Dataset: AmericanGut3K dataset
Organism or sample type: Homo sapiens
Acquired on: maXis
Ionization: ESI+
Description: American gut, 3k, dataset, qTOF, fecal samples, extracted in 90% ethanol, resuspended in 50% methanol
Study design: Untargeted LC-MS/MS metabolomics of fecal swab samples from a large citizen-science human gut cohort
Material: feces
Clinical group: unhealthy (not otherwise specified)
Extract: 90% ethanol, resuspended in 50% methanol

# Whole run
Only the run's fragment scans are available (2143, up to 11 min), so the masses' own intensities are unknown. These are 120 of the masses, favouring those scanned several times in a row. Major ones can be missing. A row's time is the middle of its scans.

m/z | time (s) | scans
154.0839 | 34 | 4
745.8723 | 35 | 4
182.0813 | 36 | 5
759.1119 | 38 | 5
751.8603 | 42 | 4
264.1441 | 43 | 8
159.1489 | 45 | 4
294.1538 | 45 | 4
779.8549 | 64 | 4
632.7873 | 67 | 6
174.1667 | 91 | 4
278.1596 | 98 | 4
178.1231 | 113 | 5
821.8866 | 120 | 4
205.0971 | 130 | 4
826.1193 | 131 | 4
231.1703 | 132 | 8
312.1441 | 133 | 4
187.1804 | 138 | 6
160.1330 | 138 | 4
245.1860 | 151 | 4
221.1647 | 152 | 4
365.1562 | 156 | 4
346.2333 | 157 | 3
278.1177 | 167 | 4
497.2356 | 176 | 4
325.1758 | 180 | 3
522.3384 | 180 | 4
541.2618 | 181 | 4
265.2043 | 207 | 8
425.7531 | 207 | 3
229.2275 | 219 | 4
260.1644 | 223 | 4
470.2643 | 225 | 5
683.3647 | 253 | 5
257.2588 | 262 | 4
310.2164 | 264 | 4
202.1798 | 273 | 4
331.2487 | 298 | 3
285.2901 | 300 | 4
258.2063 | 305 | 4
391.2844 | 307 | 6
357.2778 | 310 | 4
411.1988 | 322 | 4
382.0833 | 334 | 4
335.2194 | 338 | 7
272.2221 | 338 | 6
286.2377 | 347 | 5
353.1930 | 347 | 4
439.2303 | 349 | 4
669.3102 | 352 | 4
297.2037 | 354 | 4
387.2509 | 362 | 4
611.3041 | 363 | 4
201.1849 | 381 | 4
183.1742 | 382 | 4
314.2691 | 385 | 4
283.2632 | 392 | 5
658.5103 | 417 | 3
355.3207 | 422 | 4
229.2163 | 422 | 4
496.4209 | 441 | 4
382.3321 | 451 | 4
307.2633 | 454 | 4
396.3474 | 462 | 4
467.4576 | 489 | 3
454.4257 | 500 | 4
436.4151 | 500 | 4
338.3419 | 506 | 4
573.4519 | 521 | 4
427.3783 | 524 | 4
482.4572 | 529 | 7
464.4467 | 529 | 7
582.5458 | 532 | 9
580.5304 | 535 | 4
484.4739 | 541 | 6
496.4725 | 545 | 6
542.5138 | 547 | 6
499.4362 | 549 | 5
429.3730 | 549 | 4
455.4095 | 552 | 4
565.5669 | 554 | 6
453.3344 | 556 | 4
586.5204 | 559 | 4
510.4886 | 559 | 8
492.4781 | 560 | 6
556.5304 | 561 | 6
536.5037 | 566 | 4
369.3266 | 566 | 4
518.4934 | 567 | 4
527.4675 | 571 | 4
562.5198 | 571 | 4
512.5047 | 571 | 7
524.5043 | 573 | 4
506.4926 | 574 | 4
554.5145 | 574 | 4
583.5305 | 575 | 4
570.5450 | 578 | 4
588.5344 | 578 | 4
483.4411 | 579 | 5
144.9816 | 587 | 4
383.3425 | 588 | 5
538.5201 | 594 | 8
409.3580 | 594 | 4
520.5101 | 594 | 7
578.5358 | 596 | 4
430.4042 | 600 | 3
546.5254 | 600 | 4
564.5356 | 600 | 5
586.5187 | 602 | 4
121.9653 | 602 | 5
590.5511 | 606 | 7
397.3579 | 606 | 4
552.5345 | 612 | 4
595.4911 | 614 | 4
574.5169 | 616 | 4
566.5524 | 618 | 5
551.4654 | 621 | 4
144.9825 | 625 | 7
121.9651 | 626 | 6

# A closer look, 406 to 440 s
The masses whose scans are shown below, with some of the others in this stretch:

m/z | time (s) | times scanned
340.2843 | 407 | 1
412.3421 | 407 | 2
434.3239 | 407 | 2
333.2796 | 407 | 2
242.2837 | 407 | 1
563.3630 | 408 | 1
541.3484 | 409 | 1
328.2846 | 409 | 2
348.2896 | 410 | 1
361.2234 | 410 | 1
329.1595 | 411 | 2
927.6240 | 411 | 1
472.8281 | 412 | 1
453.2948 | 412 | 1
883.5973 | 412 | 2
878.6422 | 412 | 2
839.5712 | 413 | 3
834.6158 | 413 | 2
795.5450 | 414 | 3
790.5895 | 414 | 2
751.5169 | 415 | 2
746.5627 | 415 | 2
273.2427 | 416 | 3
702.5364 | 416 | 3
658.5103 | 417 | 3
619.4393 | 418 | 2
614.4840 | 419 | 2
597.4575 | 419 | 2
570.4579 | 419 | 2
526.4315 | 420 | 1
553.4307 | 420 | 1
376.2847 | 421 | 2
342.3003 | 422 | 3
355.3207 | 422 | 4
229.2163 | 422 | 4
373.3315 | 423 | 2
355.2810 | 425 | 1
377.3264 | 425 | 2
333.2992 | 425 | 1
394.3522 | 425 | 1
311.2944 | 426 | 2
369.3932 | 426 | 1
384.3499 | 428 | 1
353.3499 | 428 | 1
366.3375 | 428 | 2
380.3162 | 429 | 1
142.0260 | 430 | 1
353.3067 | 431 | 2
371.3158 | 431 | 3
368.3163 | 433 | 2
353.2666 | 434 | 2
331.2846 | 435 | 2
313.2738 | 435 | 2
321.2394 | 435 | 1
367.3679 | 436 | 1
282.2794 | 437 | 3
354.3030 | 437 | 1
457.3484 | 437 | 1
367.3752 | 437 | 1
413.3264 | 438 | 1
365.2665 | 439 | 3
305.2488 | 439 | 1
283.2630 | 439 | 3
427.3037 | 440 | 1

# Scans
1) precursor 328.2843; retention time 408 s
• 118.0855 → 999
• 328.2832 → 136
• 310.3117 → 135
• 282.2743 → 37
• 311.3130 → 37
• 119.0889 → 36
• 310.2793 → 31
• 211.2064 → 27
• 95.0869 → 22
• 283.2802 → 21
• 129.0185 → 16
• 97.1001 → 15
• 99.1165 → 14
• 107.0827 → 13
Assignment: Tentatively Val-C14:0, CCCCCCCCCCCCCC(=O)NC(C(=O)O)C(C)C or a related isomer (C19H37NO3, [M+H]+). This scan alone may not settle the call.
Peak assignments:
  118.0855: C5H12NO2+
  328.2832: C19H38NO3+ precursor
Possible structures for C19H37NO3 [M+H]+ (probability):
  Val-C14:0, CCCCCCCCCCCCCC(=O)NC(C(=O)O)C(C)C (0.18)
  other (0.82)

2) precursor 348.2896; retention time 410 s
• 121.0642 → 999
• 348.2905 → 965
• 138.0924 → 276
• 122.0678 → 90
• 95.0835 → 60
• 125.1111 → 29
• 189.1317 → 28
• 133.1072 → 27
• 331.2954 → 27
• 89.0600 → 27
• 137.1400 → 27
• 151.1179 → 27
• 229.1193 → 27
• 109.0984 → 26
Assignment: By mass alone: 121.0642 C8H9O+. Ranked ion formulas (unconfirmed): C22H38NO2+ 0.31. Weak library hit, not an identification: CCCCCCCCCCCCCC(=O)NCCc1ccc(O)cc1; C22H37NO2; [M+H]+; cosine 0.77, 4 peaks.

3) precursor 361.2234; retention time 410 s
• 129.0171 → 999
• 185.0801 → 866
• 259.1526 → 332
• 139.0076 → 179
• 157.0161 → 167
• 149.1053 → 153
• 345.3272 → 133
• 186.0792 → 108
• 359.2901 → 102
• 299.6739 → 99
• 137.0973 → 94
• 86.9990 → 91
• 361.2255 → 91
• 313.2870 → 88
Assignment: Formula: undetermined. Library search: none.

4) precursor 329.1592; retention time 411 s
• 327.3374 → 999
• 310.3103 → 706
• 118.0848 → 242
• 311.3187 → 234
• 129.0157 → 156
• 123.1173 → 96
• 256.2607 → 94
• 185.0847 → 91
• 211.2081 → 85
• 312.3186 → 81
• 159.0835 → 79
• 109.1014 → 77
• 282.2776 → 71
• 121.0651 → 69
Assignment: By mass alone: 109.1014 C8H13+. Formula: undetermined. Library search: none.

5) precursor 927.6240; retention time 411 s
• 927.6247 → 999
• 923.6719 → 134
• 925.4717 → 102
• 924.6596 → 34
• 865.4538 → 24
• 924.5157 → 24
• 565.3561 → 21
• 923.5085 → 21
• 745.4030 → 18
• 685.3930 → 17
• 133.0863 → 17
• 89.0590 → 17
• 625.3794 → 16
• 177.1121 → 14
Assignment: By mass alone: 89.0590 C4H9O2+. Formula: undetermined. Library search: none.

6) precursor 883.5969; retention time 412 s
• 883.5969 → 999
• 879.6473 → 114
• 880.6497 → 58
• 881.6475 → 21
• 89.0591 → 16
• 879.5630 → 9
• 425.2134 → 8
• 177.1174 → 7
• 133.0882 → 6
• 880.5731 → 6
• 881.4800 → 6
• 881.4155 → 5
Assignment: Best ion formula, uncertain: C43H88NaO16+. Another ion of the same compound would help confirm this.

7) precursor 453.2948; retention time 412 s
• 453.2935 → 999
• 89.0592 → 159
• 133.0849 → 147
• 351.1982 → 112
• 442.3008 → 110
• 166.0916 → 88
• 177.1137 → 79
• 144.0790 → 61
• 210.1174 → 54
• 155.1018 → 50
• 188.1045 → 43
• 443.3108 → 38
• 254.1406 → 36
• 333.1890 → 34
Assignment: By mass alone: 89.0592 C4H9O2+. Commonly read as 89.0592 (polyethylene glycol unit), though other structures fit. Formula: undetermined. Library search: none.

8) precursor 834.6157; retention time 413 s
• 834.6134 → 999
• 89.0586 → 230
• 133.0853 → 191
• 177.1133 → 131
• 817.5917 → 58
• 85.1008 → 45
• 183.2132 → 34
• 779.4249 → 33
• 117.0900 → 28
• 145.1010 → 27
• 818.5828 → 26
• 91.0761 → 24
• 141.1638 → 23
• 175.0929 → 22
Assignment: C41H88NO15+; most likely C41H84O15 as [M+NH4]+. No structure assigned. This scan alone may not settle the call.
Peak assignments:
  85.1008: C6H13+
  89.0586: C4H9O2+
  117.0900: C6H13O2+
  133.0853: C6H13O3+
  141.1638: C10H21+
  145.1010: C11H13+
  818.5828: C40H84NO15+
  834.6134: C41H88NO15+ precursor
Possible structures for C41H84O15 [M+NH4]+ (probability):
  CCCCCCCCCCCCCOCCOCCOCCOCCOCCOCCOCCOCCOCCOCCOCCOCCOCCOCCO (0.27)
  other (0.73)

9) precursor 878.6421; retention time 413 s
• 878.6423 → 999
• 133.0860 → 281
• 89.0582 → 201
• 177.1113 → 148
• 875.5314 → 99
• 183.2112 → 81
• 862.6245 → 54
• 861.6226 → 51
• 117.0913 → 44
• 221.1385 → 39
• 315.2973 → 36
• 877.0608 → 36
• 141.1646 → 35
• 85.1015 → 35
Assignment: Best ion formula, uncertain: C43H92NO16+.
Peak assignments:
  85.1015: C6H13+
  117.0913: C6H13O2+
  133.0860: C6H13O3+
  177.1113: C8H17O4+
  183.2112: C13H27+
  221.1385: C10H21O5+
  878.6423: C43H92NO16+ precursor
Possible structures for C43H88O16 [M+NH4]+ (probability):
  CCCCCCCCCCCCCOCCOCCOCCOCCOCCOCCOCCOCCOCCOCCOCCOCCOCCOCCOCCO (0.22)
  other (0.78)

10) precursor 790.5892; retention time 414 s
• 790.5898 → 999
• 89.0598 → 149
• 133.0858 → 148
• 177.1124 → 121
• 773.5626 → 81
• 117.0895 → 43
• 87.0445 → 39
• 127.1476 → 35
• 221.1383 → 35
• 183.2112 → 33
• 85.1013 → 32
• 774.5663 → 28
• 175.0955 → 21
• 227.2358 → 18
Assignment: C39H84NO14+; most likely C39H80O14 as [M+NH4]+. No structure assigned. Class: Organooxygen compounds.
Peak assignments:
  85.1013: C6H13+
  87.0445: C4H7O2+
  89.0598: C4H9O2+
  127.1476: C9H19+
  133.0858: C6H13O3+
  175.0955: C8H15O4+
  177.1124: C8H17O4+
  183.2112: C13H27+
  221.1383: C10H21O5+
  227.2358: C15H31O+
  790.5898: C39H84NO14+ precursor
Possible structures for C39H80O14 [M+NH4]+ (probability):
  CCCCCCCCCCCCCOCCOCCOCCOCCOCCOCCOCCOCCOCCOCCOCCOCCOCCO (0.37)
  CC(C)CCCCCCCCCCOCCOCCOCCOCCOCCOCCOCCOCCOCCOCCOCCOCCOCCO (0.06)
  other (0.57)

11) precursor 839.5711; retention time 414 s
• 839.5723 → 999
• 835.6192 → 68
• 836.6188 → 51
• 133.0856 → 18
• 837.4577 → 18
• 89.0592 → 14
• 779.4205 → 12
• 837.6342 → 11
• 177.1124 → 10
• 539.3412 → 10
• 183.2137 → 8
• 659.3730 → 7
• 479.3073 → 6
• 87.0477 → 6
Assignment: Elutes with scan 8, and the two masses fit one molecule, C41H84O15, as [M+NH4]+ there and [M+Na]+ here. So this ion is probably C41H84NaO15+.

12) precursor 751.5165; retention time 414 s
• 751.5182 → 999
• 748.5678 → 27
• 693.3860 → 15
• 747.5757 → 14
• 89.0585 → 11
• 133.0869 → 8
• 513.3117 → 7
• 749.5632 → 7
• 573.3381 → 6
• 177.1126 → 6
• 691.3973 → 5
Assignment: Composition C37H76NaO13+; not identified further. Another ion of the same compound would help confirm this.

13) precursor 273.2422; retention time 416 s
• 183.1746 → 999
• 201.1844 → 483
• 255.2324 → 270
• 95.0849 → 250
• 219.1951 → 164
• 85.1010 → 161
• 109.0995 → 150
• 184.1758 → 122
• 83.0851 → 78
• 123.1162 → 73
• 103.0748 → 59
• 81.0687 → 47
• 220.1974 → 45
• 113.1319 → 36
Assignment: C16H33O3+; most likely C16H32O3 as [M+H]+. No structure assigned.
Peak assignments:
  81.0687: C6H9+
  83.0851: C6H11+
  85.1010: C6H13+
  95.0849: C7H11+
  103.0748: C5H11O2+
  123.1162: C9H15+
  183.1746: C12H23O+
  201.1844: C12H25O2+
  219.1951: C12H27O3+

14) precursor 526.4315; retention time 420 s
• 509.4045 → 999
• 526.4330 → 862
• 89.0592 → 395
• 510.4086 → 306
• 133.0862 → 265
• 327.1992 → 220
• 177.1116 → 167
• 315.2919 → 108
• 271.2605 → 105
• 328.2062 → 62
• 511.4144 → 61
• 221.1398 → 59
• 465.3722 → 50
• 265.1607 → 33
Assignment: C27H60NO8+; most likely C27H56O8 as [M+NH4]+. No structure assigned.
Peak assignments:
  509.4045: C27H57O8+
  526.4330: C27H60NO8+ precursor
Possible structures for C27H56O8 [M+NH4]+ (probability):
  CCCCCCCCCCCCCOCCOCCOCCOCCOCCOCCOCCO (0.23)
  CC(C)CCCCCCCCCCOCCOCCOCCOCCOCCOCCOCCO (0.16)
  other (0.61)

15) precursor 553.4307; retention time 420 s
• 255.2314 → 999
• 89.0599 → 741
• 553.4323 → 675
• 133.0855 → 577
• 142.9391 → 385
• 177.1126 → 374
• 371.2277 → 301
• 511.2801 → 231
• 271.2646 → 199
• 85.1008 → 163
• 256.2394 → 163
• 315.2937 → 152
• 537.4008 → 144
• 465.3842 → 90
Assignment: C29H61O9+; most likely C29H60O9 as [M+H]+. No structure assigned. Class: Organooxygen compounds.
Peak assignments:
  85.1008: C6H13+
  89.0599: C4H9O2+
  133.0855: C6H13O3+
  177.1126: C8H17O4+
  255.2314: C16H31O2+
  371.2277: C16H35O9+
  553.4323: C29H61O9+ precursor
Possible structures for C29H60O9 [M+H]+ (probability):
  CCCCCCCCCCCCCOCCOCCOCCOCCOCCOCCOCCOCCO (0.23)
  other (0.77)

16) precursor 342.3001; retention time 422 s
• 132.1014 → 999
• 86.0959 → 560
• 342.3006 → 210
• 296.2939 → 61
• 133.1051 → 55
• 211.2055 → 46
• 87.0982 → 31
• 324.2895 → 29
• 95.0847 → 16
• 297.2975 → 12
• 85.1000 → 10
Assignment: C20H40NO3+; most likely C20H39NO3 as [M+H]+. No structure assigned. Class: Carboxylic acids and derivatives.
Peak assignments:
  86.0959: C5H12N+
  132.1014: C6H14NO2+
  211.2055: C14H27O+
  296.2939: C19H38NO+
  342.3006: C20H40NO3+ precursor

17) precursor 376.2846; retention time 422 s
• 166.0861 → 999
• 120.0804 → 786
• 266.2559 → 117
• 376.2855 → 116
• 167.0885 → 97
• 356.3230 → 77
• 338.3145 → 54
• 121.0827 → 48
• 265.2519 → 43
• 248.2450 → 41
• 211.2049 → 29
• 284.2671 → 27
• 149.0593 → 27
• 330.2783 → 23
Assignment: Level 3: C23H37NO3 | [M+H]+ | N-Tetradecanoylphenylalanine or isomer | CCCCCCCCCCCCCC(=O)NC(Cc1ccccc1)C(=O)O The spectrum does not place double bonds or branches.
Peak assignments:
  120.0804: C8H10N+
  149.0593: C9H9O2+
  166.0861: C9H12NO2+
  330.2783: C22H36NO+
  376.2855: C23H38NO3+ precursor

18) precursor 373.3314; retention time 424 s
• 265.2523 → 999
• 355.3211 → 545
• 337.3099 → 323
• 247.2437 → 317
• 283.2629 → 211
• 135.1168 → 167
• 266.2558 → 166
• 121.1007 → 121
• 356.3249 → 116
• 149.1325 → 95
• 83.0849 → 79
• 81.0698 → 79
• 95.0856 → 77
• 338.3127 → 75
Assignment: Composition C22H45O4+; not identified further. Some main peaks are unassigned, so the spectrum may be mixed.

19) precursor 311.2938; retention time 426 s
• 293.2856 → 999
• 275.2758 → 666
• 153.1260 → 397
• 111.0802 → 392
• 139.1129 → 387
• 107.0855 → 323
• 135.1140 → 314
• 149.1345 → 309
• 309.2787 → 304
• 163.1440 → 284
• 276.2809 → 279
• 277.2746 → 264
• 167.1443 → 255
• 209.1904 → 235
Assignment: Best ion formula, uncertain: C20H39O2+. Possibly formed in the source.

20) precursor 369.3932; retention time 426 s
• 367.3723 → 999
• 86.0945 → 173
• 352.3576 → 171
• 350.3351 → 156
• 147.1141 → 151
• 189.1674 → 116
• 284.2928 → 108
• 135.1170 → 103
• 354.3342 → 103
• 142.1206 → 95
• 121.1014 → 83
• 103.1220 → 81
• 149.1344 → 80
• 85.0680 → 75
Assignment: By mass alone: 135.1170 C10H15+. Formula: undetermined. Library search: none.

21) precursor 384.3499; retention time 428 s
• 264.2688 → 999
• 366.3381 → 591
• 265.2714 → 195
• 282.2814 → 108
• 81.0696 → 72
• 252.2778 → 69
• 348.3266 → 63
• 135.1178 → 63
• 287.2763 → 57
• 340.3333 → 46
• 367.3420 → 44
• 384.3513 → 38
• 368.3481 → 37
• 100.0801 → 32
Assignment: Losses from the precursor: H2O to 366.3381. By mass alone: 81.0696 C6H9+. Formula: undetermined. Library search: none.

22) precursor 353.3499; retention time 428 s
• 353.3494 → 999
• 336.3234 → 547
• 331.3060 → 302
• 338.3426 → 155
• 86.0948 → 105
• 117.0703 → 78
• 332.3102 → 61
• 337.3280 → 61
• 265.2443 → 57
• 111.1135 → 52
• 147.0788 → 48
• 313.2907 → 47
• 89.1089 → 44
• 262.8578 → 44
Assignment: Losses from the precursor: NH3 to 336.3234. Formula: undetermined. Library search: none.

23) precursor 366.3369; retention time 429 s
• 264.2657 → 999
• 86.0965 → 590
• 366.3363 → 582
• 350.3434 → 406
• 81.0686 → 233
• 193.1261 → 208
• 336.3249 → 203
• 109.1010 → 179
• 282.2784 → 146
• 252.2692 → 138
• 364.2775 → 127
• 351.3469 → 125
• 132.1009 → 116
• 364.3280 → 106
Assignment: Best ion formula, uncertain: C23H44NO2+.

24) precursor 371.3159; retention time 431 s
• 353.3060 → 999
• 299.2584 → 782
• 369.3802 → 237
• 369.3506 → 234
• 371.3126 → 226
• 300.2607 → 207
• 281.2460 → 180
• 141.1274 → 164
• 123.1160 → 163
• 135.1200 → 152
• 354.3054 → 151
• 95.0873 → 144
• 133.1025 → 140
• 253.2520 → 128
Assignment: Best ion formula, uncertain: C22H43O4+.

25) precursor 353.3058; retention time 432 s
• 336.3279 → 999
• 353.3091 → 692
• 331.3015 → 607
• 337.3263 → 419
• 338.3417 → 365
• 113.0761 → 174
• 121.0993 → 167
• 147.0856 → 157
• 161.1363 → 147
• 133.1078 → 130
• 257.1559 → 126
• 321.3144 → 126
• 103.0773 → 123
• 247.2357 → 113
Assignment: Best ion formula, uncertain: C22H41O3+. Possibly formed in the source.

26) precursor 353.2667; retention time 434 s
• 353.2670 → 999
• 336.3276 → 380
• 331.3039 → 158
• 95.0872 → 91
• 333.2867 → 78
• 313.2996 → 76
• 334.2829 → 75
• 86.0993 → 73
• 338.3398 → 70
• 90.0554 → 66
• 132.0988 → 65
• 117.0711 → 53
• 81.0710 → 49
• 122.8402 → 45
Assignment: Composition C19H38NaO4+; not identified further. Another ion of the same compound would help confirm this.

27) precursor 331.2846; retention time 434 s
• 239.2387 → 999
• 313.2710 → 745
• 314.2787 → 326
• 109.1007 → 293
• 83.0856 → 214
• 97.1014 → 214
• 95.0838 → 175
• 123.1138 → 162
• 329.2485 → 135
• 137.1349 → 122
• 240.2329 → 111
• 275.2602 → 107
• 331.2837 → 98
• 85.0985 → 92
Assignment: Composition C19H39O4+; not identified further.

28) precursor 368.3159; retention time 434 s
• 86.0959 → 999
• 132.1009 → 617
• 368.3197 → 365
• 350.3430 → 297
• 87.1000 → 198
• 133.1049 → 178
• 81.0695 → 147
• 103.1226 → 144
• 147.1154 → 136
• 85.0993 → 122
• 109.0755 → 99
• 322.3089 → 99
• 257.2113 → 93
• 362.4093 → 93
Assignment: Composition C22H42NO3+; not identified further.
Peak assignments:
  81.0695: C6H9+
  86.0959: C5H12N+
  132.1009: C6H14NO2+
  147.1154: C11H15+
  257.2113: C15H29O3+
  322.3089: C21H40NO+

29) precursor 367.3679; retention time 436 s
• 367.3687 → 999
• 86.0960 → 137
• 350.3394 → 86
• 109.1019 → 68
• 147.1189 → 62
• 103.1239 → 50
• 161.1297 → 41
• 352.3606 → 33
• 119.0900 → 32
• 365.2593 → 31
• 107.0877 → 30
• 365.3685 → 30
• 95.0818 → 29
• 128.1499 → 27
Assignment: Tentatively the lipid FA 18:1 amide of cadaverine (C23H46N2O, [M+H]+).

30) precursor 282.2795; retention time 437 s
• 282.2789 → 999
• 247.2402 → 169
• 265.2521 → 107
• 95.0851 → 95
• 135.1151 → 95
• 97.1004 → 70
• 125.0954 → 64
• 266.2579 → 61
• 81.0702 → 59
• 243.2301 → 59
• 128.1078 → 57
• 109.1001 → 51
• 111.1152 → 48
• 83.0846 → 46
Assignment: Composition C18H36NO+; not identified further.

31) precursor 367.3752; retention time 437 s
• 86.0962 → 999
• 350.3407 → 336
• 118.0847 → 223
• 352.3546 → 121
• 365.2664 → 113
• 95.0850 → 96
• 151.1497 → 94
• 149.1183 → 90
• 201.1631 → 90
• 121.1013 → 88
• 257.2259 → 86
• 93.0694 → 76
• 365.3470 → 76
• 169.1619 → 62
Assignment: By mass alone: 121.1013 C9H13+, 95.0850 C7H11+, 93.0694 C7H9+, 86.0962 C5H12N+. Commonly read as 86.0962 (leucine or isoleucine immonium), though other structures fit. Formula: undetermined. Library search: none.

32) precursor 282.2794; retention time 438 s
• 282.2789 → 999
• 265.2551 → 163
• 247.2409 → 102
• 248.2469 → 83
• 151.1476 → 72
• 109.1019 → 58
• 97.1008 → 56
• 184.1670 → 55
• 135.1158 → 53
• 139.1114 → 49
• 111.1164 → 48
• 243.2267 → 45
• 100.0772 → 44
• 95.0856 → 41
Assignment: Composition C18H36NO+; not identified further.

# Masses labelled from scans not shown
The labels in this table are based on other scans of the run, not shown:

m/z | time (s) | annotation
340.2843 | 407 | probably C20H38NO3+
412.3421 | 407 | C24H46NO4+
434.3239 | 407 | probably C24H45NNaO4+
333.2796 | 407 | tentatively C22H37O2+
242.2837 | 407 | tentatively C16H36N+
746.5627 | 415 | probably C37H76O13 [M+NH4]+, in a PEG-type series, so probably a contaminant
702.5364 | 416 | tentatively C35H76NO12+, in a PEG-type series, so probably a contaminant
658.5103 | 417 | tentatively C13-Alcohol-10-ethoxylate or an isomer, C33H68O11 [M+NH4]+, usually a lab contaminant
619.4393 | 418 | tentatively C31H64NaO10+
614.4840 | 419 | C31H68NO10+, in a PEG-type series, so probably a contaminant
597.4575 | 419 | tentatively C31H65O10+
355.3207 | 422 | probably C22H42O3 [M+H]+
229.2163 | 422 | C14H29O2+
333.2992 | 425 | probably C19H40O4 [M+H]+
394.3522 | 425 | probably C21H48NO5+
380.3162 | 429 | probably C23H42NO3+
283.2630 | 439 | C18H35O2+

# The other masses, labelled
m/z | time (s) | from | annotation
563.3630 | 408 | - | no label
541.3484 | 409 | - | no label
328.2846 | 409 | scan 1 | tentatively Val-C14:0 or an isomer, C19H37NO3 [M+H]+
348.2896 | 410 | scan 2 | no label
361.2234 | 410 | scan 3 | no label
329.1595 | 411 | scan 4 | no label
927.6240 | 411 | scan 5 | no label
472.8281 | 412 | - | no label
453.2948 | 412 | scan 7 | no label
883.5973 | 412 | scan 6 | tentatively C43H88NaO16+
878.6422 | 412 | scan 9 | tentatively C43H92NO16+, in a PEG-type series, so probably a contaminant
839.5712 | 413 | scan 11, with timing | probably [M+Na]+ of the molecule that gives 834.6158 (C41H84O15), in a PEG-type series, so probably a contaminant
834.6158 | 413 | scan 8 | probably C41H84O15 [M+NH4]+, in a PEG-type series, so probably a contaminant
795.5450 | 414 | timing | probably [M+Na]+ of the molecule that gives 790.5895 (C39H80O14), in a PEG-type series, so probably a contaminant
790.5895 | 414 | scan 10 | probably C39H80O14 [M+NH4]+, in a PEG-type series, so probably a contaminant
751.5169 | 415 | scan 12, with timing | probably [M+Na]+ of the molecule that gives 746.5627 (C37H76O13), in a PEG-type series, so probably a contaminant
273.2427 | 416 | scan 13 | probably C16H32O3 [M+H]+
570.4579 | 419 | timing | probably [M+NH4]+ of the molecule that gives 553.4307 (C29H60O9)
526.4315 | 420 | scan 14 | probably C27H56O8 [M+NH4]+, in a PEG-type series, so probably a contaminant
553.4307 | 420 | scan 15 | probably C29H60O9 [M+H]+
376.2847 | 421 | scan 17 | tentatively N-Tetradecanoylphenylalanine or an isomer, C23H37NO3 [M+H]+
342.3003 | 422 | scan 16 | probably C20H39NO3 [M+H]+
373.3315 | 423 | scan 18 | probably C22H45O4+ (the spectrum may be mixed)
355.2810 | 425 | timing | probably [M+Na]+ of the molecule that gives 333.2992 (C19H40O4)
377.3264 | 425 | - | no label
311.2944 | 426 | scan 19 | tentatively C20H39O2+
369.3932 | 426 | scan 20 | no label
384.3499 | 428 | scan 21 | no label
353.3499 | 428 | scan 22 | no label
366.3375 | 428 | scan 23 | tentatively C23H44NO2+
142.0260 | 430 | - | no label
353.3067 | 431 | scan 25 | tentatively C22H41O3+
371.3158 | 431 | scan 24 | tentatively C22H43O4+
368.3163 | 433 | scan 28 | C22H42NO3+
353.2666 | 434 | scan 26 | probably C19H38NaO4+
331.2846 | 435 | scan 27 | probably C19H39O4+
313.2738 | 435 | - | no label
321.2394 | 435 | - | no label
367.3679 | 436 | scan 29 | tentatively FA 18:1 amide of cadaverine, C23H46N2O [M+H]+
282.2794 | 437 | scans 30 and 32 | probably C18H36NO+
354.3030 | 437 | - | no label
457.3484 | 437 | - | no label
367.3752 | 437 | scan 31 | no label
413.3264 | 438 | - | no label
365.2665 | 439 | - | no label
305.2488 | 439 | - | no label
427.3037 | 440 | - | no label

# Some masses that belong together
- At 413 s, 2 masses probably come from one molecule, C41H84O15, in a PEG-type series, so probably a contaminant: 834.6158 [M+NH4]+ and 839.5712 [M+Na]+.
- At 414 s, 2 masses probably come from one molecule, C39H80O14, in a PEG-type series, so probably a contaminant: 790.5895 [M+NH4]+ and 795.5450 [M+Na]+.
- At 415 s, 2 masses probably come from one molecule, C37H76O13, in a PEG-type series, so probably a contaminant: 746.5627 [M+NH4]+ and 751.5169 [M+Na]+.
- At 420 s, 2 masses probably come from one molecule, C29H60O9: 553.4307 [M+H]+ and 570.4579 [M+NH4]+.
- At 425 s, 2 masses probably come from one molecule, C19H40O4: 333.2992 [M+H]+ and 355.2810 [M+Na]+.